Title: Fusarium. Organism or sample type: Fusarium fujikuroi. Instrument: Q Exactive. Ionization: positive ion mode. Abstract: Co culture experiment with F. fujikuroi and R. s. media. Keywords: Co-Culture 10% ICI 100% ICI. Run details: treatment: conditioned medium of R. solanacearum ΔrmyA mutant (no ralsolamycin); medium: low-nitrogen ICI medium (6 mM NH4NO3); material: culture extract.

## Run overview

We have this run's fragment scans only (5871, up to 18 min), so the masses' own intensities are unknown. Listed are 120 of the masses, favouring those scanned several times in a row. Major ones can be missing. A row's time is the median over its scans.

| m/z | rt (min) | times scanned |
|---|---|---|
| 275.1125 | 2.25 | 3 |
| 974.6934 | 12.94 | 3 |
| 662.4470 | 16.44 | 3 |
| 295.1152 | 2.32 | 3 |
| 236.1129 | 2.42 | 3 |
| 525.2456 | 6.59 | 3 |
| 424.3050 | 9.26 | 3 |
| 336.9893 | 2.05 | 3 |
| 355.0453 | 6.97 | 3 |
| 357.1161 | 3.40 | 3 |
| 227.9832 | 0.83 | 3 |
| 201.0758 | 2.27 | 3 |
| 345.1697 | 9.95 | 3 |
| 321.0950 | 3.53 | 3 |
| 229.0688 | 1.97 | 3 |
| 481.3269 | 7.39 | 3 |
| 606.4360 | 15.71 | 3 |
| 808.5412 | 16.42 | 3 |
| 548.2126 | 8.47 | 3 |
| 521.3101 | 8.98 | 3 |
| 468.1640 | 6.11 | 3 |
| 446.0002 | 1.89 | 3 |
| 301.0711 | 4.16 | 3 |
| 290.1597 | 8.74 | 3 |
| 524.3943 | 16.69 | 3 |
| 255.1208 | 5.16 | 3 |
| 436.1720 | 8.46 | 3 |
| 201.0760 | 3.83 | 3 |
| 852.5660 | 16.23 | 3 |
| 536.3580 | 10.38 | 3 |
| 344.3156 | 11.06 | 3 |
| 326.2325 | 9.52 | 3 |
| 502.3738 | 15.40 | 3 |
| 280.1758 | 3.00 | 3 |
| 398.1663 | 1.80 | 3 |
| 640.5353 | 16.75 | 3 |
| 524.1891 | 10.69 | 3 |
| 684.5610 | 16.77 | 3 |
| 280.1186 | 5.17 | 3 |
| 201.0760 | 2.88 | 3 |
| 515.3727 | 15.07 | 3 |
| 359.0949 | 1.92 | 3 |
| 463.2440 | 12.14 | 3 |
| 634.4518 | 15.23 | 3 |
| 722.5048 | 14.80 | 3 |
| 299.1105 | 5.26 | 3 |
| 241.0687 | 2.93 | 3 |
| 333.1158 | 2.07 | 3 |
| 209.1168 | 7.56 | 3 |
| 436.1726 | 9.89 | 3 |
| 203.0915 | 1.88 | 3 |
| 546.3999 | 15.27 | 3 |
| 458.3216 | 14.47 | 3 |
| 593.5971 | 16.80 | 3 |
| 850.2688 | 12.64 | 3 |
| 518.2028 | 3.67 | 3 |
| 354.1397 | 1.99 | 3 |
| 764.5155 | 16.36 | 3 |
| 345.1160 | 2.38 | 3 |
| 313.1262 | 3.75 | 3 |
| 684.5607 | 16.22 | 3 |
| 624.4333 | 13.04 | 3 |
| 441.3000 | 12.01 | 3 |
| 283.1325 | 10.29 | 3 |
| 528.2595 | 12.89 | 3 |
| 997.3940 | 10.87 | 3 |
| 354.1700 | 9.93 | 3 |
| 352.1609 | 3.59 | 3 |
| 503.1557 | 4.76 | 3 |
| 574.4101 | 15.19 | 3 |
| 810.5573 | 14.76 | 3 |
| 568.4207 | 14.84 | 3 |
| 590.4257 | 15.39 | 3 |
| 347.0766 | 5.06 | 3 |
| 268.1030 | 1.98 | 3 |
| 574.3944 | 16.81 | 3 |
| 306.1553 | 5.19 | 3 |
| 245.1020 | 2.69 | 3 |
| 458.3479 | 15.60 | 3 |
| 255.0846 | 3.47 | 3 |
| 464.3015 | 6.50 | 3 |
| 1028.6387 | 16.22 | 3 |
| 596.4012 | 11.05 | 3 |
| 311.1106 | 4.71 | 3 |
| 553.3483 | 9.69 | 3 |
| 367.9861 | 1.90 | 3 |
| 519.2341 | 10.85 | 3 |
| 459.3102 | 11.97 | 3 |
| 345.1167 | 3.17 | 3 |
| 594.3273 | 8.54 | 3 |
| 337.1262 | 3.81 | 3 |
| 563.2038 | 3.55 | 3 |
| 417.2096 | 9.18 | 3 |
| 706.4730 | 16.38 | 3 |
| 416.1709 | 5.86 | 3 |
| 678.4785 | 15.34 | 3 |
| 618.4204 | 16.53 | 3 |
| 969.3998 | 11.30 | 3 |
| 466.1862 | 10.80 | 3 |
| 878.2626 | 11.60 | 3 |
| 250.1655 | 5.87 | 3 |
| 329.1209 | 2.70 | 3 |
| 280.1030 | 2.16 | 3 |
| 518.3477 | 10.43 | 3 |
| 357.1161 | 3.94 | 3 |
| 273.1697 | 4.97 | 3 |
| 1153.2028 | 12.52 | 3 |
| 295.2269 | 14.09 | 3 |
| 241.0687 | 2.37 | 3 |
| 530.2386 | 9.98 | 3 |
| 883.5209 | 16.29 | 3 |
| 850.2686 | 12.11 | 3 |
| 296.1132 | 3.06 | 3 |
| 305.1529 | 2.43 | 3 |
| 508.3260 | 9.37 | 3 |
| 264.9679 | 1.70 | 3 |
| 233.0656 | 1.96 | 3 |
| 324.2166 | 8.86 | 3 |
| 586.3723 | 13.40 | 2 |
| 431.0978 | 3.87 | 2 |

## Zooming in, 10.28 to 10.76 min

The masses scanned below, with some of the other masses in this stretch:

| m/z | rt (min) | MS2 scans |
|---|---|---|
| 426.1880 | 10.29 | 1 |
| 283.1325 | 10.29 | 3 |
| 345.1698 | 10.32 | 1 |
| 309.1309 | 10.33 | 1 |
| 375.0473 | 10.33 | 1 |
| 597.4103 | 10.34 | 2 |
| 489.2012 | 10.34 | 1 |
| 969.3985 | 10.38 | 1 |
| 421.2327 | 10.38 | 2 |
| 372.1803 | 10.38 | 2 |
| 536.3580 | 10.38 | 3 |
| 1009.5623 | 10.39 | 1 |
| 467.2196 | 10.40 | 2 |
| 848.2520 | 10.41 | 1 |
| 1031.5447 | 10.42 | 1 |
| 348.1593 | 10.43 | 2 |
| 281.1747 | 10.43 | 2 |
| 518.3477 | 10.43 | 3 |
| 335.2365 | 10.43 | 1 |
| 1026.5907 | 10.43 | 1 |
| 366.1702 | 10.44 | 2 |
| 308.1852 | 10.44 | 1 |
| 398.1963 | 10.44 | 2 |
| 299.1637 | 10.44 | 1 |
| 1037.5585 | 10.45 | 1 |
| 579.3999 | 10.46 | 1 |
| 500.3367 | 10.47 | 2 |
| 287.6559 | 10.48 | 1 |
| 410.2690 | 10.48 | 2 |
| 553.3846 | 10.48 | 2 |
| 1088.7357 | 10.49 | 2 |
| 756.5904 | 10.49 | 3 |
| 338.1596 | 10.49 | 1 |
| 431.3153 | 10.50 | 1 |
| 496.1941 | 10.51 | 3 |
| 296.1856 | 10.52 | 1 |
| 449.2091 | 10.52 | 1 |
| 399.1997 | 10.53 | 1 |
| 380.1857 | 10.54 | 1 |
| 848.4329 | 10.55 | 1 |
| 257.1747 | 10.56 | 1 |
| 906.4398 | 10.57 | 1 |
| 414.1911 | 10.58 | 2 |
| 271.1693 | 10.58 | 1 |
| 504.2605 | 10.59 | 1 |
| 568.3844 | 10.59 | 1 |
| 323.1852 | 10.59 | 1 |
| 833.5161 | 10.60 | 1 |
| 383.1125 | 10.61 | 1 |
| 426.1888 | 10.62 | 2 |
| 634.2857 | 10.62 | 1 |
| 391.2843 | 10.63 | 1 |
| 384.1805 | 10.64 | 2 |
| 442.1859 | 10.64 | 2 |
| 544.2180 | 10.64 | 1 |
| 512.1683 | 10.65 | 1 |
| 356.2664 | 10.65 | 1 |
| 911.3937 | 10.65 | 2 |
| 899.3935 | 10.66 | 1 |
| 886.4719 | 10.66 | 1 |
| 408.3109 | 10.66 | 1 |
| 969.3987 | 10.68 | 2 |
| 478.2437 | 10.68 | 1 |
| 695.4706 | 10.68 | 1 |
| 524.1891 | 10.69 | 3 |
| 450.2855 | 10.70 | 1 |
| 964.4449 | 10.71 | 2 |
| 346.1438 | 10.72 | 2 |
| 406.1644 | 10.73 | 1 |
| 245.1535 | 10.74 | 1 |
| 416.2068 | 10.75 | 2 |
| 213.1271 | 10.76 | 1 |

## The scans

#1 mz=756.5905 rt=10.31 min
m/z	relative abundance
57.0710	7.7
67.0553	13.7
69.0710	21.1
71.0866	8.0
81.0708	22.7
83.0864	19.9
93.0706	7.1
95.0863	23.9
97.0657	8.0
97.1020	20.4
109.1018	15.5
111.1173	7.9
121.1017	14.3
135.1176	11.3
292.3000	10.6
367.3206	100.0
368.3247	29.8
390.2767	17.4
Assigned product ions: 367.3206 C23H43O3+, 95.0863 C7H11+, 81.0708 C6H9+. Ion C43H83NO7P+, likely [M+H]+ of C43H82NO7P; structure open. Confidence 0.98. Likely class: Glycerophospholipids.

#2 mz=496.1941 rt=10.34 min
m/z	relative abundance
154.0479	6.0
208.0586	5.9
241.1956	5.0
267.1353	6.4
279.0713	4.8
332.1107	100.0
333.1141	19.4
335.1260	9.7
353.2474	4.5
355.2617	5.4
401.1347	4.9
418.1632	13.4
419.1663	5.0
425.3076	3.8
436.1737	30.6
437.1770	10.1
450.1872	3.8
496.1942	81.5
Fragments: 436.1737 C23H27NNaO6+, 418.1632 C23H25NNaO5+, 332.1107 C15H19NNaO6+. Ion C25H31NNaO8+, likely [M+Na]+ of C25H31NO8; structure open. Confidence 0.96.

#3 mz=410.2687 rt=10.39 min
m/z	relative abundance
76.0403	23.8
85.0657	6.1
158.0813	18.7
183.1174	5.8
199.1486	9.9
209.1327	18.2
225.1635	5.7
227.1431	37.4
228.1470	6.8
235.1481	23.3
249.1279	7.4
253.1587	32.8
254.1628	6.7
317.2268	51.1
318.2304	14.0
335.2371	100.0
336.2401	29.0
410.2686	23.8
Ion formula C26H36NO3+; adduct and structure open. This ion alone may not settle the call. Confidence 0.93.

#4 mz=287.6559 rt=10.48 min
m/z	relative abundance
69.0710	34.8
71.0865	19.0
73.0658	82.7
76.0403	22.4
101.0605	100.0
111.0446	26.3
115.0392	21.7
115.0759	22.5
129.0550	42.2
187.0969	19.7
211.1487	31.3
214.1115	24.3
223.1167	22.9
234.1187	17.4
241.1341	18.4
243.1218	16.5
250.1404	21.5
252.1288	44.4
Small ions: 76.0403 C2H6NO2+, 73.0658 C4H9O+, 71.0865 C5H11+.

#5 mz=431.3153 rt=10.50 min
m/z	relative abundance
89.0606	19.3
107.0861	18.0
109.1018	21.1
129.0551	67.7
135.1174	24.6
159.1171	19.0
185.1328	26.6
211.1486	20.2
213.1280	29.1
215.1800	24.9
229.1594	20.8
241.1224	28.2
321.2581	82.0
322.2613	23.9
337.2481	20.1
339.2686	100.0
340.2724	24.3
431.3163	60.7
Peaks explained: 339.2686 C24H35O+, 321.2581 C24H33+, 215.1800 C16H23+, 213.1280 C15H17O+, 185.1328 C14H17+, 129.0551 C6H9O3+. Ion formula C27H43O4+; adduct and structure open. Confidence 0.99. Likely class: Steroids and steroid derivatives.
Candidates for C27H46O6 [M+H-2H2O]+, with the chance of each: CC(CCC(=O)OCC(O)CO)C1CCC2C3CCC4CC(O)CCC4(C)C3CC(O)C12C (in silico) 7%; CC(CCC(=O)OCC(O)CO)C1CCC2C3C(O)CC4CC(O)CCC4(C)C3CCC12C (in silico) 4%; not listed 89%

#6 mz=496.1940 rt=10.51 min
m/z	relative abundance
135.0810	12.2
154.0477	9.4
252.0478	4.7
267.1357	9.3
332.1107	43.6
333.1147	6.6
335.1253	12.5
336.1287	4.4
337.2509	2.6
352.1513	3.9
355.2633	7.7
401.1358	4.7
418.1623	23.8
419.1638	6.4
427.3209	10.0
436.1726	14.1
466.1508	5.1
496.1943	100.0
Fragments: 418.1623 C23H25NNaO5+, 332.1107 C15H19NNaO6+. Ion C25H31NNaO8+, likely [M+Na]+ of C25H31NO8; structure open. Confidence 0.94.
Candidates for C25H31NO8 [M+Na]+, with the chance of each: CC=C(C=C(C)C=C(C)C=CC=C(C)C(=O)C12OC1C(O)(CCOC(C)=O)NC2=O)C(=O)OC (in silico) 8%; CC=C(C=C(C)C=C(C)C=CC=C(C)C(=O)C1(O)C(=O)NC2(CCOC(C)=O)OC21)C(=O)OC (in silico) 3%; not listed 89%

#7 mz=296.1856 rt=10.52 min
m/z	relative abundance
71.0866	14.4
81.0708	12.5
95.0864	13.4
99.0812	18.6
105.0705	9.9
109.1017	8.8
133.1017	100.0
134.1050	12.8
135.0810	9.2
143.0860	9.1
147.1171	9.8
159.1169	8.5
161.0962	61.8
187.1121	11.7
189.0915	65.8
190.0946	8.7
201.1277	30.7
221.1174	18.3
Assigned ions: 221.1174 C13H17O3+, 201.1277 C14H17O+, 161.0962 C11H13O+, 133.1017 C10H13+, 99.0812 C6H11O+, 71.0866 C5H11+. Ion C16H26NO4+, likely [M+NH4]+ of C16H22O4; structure open. Confidence 0.97.

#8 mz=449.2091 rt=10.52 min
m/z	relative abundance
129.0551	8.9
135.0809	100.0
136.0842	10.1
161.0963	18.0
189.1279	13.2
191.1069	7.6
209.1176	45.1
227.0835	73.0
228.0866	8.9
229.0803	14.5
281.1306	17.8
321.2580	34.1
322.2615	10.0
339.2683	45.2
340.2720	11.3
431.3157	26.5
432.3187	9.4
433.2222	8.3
Fragment formulas: 227.0835 C12H16ClO2+, 135.0809 C9H11O+. Ion C25H34ClO5+, likely [M+H]+ of C25H33ClO5; structure open. Confidence 0.77. Likely class: Benzene and substituted derivatives.

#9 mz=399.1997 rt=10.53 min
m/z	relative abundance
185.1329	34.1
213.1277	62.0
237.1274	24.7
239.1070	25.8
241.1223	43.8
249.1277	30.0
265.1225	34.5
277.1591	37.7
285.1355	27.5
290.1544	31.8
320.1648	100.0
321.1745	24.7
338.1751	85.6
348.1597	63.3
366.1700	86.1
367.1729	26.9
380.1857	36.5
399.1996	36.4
Best ion formula, uncertain: C23H28NO5+. The selected precursor is its M+1 isotope peak. Confidence 0.90.

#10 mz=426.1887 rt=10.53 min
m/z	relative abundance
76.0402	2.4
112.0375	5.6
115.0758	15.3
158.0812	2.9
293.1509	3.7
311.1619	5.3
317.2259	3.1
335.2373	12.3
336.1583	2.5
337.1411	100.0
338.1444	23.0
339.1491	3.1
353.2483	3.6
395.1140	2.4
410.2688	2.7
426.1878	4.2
Peaks explained: 337.1411 C19H22NaO4+, 311.1619 C18H24NaO3+, 115.0758 C6H11O2+, 112.0375 C3H7NNaO2+. Ion C22H29NNaO6+, likely [M+Na]+ of C22H29NO6; structure open. Confidence 0.95.

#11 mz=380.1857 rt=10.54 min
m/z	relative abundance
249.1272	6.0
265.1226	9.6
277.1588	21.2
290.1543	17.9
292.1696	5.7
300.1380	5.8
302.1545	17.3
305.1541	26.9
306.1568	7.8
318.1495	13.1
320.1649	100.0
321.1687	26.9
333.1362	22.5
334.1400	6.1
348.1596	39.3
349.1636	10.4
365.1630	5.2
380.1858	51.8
Assigned ions: 348.1596 C22H22NO3+, 320.1649 C21H22NO2+, 305.1541 C21H21O2+, 277.1588 C20H21O+. Best ion formula, uncertain: C23H26NO4+. Confidence 0.82.

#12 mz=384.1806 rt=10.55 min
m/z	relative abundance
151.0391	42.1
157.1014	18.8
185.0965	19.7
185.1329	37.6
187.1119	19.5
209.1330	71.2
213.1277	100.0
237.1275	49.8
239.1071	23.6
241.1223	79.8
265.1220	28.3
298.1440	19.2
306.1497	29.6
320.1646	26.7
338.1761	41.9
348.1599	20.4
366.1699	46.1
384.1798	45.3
Peaks explained: 241.1223 C16H17O2+, 237.1275 C17H17O+, 213.1277 C15H17O+, 209.1330 C16H17+. Ion formula C22H26NO5+; adduct and structure open. Confidence 1.00.

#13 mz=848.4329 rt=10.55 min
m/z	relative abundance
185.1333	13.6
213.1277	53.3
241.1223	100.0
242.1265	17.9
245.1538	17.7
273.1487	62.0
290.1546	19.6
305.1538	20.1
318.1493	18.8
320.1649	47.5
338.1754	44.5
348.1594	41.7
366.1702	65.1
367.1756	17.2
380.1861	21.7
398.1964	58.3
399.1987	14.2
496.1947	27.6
Ion C46H62N3O12+, likely [2M+NH4]+ of C23H29NO6; structure open. This ion alone may not settle the call. Confidence 0.85.

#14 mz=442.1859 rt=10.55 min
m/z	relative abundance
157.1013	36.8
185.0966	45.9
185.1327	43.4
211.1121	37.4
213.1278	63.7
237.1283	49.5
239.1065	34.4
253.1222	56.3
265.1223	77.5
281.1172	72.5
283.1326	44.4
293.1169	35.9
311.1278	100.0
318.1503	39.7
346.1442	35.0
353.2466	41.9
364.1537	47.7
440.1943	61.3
Assigned product ions: 311.1278 C19H19O4+, 281.1172 C18H17O3+, 265.1223 C18H17O2+, 253.1222 C17H17O2+, 237.1283 C17H17O+, 213.1278 C15H17O+. Best ion formula, uncertain: C24H28NO7+. Confidence 0.85.

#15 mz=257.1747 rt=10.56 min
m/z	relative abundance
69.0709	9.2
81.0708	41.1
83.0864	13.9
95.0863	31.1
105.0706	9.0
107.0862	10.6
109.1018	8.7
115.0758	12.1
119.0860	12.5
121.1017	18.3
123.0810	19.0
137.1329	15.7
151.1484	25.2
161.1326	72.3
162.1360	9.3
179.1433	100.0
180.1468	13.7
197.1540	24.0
Assigned product ions: 179.1433 C12H19O+, 161.1326 C12H17+. Ion C14H25O4+, likely [M+H]+ of C14H24O4; structure open. Confidence 0.89.

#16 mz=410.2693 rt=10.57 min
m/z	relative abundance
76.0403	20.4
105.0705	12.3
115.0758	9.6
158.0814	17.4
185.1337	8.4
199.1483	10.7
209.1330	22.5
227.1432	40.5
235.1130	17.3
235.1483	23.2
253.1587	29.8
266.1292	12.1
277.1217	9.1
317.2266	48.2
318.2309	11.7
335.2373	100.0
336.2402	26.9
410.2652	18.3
Ranked ion formulas (unconfirmed): C26H36NO3+, score 0.81. If right, neutral C26H35NO3, [M+H]+. Under C26H36NO3+: peaks explained: 335.2373 C24H31O+, 317.2266 C24H29+.

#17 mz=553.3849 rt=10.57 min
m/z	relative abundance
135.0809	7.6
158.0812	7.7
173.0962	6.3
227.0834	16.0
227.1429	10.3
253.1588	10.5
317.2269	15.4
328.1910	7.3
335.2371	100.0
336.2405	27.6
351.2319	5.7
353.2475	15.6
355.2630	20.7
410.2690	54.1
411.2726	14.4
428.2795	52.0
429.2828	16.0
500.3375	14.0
Assigned product ions: 500.3375 C30H46NO5+, 253.1588 C18H21O+, 227.1429 C16H19O+, 227.0834 C13H11N2O2+, 158.0812 C7H12NO3+, 135.0809 C9H11O+. Ion C30H53N2O7+, likely [M+NH4]+ of C30H49NO7; structure open.

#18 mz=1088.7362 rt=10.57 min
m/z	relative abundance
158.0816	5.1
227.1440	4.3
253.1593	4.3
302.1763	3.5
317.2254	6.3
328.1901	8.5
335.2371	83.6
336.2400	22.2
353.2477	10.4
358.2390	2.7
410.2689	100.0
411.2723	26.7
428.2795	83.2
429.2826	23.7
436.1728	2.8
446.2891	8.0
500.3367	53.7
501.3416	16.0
Appears at about the same time as scan 17, and the two masses fit one molecule, C30H49NO7, as [M+NH4]+ there and [2M+NH4]+ here. So this ion is probably C60H102N3O14+.

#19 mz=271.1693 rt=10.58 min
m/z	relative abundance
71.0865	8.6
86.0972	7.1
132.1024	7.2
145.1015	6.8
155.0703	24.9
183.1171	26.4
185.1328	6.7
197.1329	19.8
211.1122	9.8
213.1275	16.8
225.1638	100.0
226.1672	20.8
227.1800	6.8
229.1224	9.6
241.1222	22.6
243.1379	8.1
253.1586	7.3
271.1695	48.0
Ion formula C18H23O2+; adduct and structure open. Confidence 0.99.

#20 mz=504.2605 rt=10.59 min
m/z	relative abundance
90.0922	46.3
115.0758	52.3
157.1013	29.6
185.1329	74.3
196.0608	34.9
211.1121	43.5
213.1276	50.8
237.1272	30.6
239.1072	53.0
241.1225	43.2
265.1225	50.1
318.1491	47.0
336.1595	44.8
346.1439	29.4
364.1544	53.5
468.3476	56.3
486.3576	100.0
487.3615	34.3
Ion C27H38NO8+, likely [M+H]+ of C27H37NO8; structure open. This scan alone may not settle the call. Confidence 0.77.

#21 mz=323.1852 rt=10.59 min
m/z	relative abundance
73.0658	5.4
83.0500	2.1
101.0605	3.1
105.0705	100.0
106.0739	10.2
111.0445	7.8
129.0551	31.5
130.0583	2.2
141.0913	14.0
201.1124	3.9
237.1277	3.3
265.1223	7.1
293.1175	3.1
Fragments: 141.0913 C8H13O2+, 129.0551 C6H9O3+, 111.0445 C6H7O2+, 105.0705 C8H9+, 73.0658 C4H9O+. Ion C18H27O5+, likely [M+H]+ of C18H26O5; structure open. Confidence 0.97.

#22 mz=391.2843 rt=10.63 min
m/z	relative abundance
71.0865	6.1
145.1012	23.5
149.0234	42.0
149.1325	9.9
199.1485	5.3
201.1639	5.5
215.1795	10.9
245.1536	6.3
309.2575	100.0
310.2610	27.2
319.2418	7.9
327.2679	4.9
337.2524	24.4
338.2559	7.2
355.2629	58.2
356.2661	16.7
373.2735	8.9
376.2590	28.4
The precursor loses H4O2 (two waters) to 355.2629. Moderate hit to 12-Ketolithocholic acid, CC(CCC(=O)O)C1CCC2C3CCC4CC(O)CCC4(C)C3CC(=O)C12C; C24H38O4 as [M+H]+. The formula is firmer than the structure.

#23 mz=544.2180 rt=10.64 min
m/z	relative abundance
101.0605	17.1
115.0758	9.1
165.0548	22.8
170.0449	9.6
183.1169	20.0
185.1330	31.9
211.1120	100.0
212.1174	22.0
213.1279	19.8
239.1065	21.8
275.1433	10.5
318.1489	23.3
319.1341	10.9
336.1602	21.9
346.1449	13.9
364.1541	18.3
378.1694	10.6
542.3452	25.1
Fragment formulas: 318.1489 C21H20NO2+, 211.1120 C15H15O+, 185.1330 C14H17+. Ion C28H34NO10+, likely [M+H]+ of C28H33NO10; structure open. Confidence 0.96.

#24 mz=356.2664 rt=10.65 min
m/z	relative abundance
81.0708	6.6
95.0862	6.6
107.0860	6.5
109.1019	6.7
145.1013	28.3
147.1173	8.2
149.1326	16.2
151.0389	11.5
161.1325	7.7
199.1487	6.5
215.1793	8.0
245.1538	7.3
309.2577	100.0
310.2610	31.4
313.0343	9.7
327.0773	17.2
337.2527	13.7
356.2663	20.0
Best ion formula, uncertain: C24H35O2+. The selected precursor is its M+1 isotope peak. Confidence 0.76.

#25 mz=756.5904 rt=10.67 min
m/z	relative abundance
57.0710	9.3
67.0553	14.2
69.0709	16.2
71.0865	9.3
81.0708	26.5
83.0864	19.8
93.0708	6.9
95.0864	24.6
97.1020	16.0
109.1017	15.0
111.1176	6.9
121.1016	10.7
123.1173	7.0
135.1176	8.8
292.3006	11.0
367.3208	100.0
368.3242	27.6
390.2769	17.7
Fragment formulas: 367.3208 C23H43O3+, 95.0864 C7H11+, 81.0708 C6H9+. Ion C43H83NO7P+, likely [M+H]+ of C43H82NO7P; structure open. Confidence 0.98. Likely class: Glycerophospholipids.

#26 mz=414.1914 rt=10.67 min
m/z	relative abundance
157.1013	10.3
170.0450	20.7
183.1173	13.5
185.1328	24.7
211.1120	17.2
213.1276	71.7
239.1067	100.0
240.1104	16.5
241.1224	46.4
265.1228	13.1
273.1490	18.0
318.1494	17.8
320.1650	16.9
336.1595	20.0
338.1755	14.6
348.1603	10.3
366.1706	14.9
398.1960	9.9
Peaks explained: 241.1224 C16H17O2+, 239.1067 C16H15O2+, 213.1276 C15H17O+. Ion C23H28NO6+, likely [M+H]+ of C23H27NO6; structure open. Confidence 0.95.

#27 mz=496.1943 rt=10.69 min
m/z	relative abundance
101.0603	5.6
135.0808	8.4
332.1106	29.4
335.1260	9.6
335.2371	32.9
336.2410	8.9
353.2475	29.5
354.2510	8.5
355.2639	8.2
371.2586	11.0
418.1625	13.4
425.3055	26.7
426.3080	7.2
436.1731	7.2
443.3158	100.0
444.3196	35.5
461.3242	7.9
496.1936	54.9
Ion formula C25H31NNaO8+; adduct and structure open. This scan alone may not settle the call. Some main peaks are unassigned, so the spectrum may be mixed.

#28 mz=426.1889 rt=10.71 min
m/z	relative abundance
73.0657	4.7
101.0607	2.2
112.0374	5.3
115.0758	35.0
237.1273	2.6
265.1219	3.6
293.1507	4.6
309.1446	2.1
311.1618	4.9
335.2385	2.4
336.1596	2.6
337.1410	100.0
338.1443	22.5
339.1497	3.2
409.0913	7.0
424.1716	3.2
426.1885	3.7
Peaks explained: 337.1410 C19H22NaO4+, 115.0758 C6H11O2+, 112.0374 C3H7NNaO2+. Ion C22H29NNaO6+, likely [M+Na]+ of C22H29NO6; structure open. Confidence 0.95.

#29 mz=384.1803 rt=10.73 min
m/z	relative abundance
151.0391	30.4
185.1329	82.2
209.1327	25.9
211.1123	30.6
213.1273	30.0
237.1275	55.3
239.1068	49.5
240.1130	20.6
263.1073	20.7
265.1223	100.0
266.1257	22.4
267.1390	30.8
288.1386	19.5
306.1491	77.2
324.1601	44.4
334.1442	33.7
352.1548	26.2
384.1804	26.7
Fragments: 306.1491 C20H20NO2+, 265.1223 C18H17O2+, 237.1275 C17H17O+, 185.1329 C14H17+. Ion formula C22H26NO5+; adduct and structure open. Confidence 0.97.

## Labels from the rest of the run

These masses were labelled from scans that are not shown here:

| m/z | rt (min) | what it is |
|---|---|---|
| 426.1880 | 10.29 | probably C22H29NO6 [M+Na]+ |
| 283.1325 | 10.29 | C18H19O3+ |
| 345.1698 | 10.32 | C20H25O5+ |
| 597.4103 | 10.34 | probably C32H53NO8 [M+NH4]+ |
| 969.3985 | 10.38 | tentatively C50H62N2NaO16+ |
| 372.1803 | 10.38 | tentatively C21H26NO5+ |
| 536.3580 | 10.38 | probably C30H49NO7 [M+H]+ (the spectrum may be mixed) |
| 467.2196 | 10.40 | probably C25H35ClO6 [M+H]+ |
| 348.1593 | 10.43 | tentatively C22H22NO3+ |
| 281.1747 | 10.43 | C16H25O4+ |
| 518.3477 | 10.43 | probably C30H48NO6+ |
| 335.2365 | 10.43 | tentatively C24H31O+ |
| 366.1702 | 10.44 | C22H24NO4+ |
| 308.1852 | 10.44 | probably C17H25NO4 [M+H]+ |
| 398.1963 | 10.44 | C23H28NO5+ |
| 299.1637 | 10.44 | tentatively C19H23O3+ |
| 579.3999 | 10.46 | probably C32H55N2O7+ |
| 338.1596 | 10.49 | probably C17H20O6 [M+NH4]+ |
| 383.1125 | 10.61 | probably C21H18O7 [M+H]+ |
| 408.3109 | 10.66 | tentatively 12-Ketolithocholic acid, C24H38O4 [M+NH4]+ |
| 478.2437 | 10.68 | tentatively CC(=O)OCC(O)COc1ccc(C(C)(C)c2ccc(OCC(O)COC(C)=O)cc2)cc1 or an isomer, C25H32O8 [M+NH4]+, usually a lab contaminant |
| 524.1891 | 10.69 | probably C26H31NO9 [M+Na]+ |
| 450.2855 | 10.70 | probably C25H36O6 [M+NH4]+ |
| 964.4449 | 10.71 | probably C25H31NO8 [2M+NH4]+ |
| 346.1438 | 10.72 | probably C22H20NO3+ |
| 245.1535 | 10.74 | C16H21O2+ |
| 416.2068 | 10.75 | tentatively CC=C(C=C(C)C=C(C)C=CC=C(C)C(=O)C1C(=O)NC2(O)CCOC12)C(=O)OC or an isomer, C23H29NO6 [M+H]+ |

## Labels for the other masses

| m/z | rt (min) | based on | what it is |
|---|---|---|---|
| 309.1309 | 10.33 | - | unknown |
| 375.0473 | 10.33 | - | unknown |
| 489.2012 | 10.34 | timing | probably [M+Na]+ of the molecule that gives 467.2196 (C25H35ClO6) |
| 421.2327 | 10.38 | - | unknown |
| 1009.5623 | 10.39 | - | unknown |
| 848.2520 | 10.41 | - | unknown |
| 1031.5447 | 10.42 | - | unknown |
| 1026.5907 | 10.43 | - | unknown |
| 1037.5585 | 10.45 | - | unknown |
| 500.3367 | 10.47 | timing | probably [M+H-2H2O]+ of the molecule that gives 553.3846 (C30H49NO7) |
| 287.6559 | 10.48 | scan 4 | unknown |
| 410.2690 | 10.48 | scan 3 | probably C26H36NO3+ |
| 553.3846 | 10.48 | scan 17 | probably C30H49NO7 [M+NH4]+ |
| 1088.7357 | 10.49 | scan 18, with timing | probably [2M+NH4]+ of the molecule that gives 553.3846 (C30H49NO7) |
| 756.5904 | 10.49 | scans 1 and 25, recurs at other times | probably C43H82NO7P [M+H]+ (perhaps background, or a peak's tail) |
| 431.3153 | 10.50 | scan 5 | C27H43O4+ |
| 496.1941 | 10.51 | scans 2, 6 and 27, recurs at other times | probably C25H31NO8 [M+Na]+ (perhaps background, or a peak's tail) |
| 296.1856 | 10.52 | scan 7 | probably C16H22O4 [M+NH4]+ |
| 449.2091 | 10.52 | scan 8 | probably C25H33ClO5 [M+H]+ |
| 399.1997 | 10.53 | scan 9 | perhaps an isotope peak of C23H28NO5+ |
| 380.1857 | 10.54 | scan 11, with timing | probably [M+H-2H2O]+ of the molecule that gives 848.4329 (C23H29NO6) |
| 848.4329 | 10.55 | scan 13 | probably C23H29NO6 [2M+NH4]+ |
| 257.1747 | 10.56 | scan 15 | probably C14H24O4 [M+H]+ |
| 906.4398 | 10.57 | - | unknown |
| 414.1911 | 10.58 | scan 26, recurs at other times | probably C23H27NO6 [M+H]+ (perhaps background, or a peak's tail) |
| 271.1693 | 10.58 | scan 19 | C18H23O2+ |
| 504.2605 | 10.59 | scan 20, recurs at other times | probably C27H37NO8 [M+H]+ (perhaps background, or a peak's tail) |
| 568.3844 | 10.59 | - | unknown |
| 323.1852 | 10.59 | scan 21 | probably C18H26O5 [M+H]+ |
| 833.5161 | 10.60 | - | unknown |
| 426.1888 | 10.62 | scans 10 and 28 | probably C22H29NO6 [M+Na]+ |
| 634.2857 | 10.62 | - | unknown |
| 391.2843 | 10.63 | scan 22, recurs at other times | tentatively 12-Ketolithocholic acid or an isomer, C24H38O4 [M+H]+ (perhaps background, or a peak's tail) |
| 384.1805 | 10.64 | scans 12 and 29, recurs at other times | C22H26NO5+ (perhaps background, or a peak's tail) |
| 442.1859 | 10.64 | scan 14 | tentatively C24H28NO7+ |
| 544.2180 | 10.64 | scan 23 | probably C28H33NO10 [M+H]+ |
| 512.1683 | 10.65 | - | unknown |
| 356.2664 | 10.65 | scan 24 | perhaps an isotope peak of C24H35O2+ |
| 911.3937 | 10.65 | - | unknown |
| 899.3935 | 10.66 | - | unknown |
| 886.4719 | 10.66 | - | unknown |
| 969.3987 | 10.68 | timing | probably [2M+Na]+ of the molecule that gives 964.4449 (C25H31NO8) |
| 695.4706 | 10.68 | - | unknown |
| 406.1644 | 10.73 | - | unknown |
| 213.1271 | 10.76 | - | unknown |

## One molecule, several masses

- At 10.40 min, 2 masses probably come from one molecule, C25H35ClO6: 467.2196 [M+H]+ and 489.2012 [M+Na]+.
- At 10.48 min, 3 masses probably come from one molecule, C30H49NO7: 553.3846 [M+NH4]+, 500.3367 [M+H-2H2O]+ and 1088.7357 [2M+NH4]+.
- At 10.55 min, 2 masses probably come from one molecule, C23H29NO6: 848.4329 [2M+NH4]+ and 380.1857 [M+H-2H2O]+.
- At 10.71 min, 2 masses probably come from one molecule, C25H31NO8: 964.4449 [2M+NH4]+ and 969.3987 [2M+Na]+.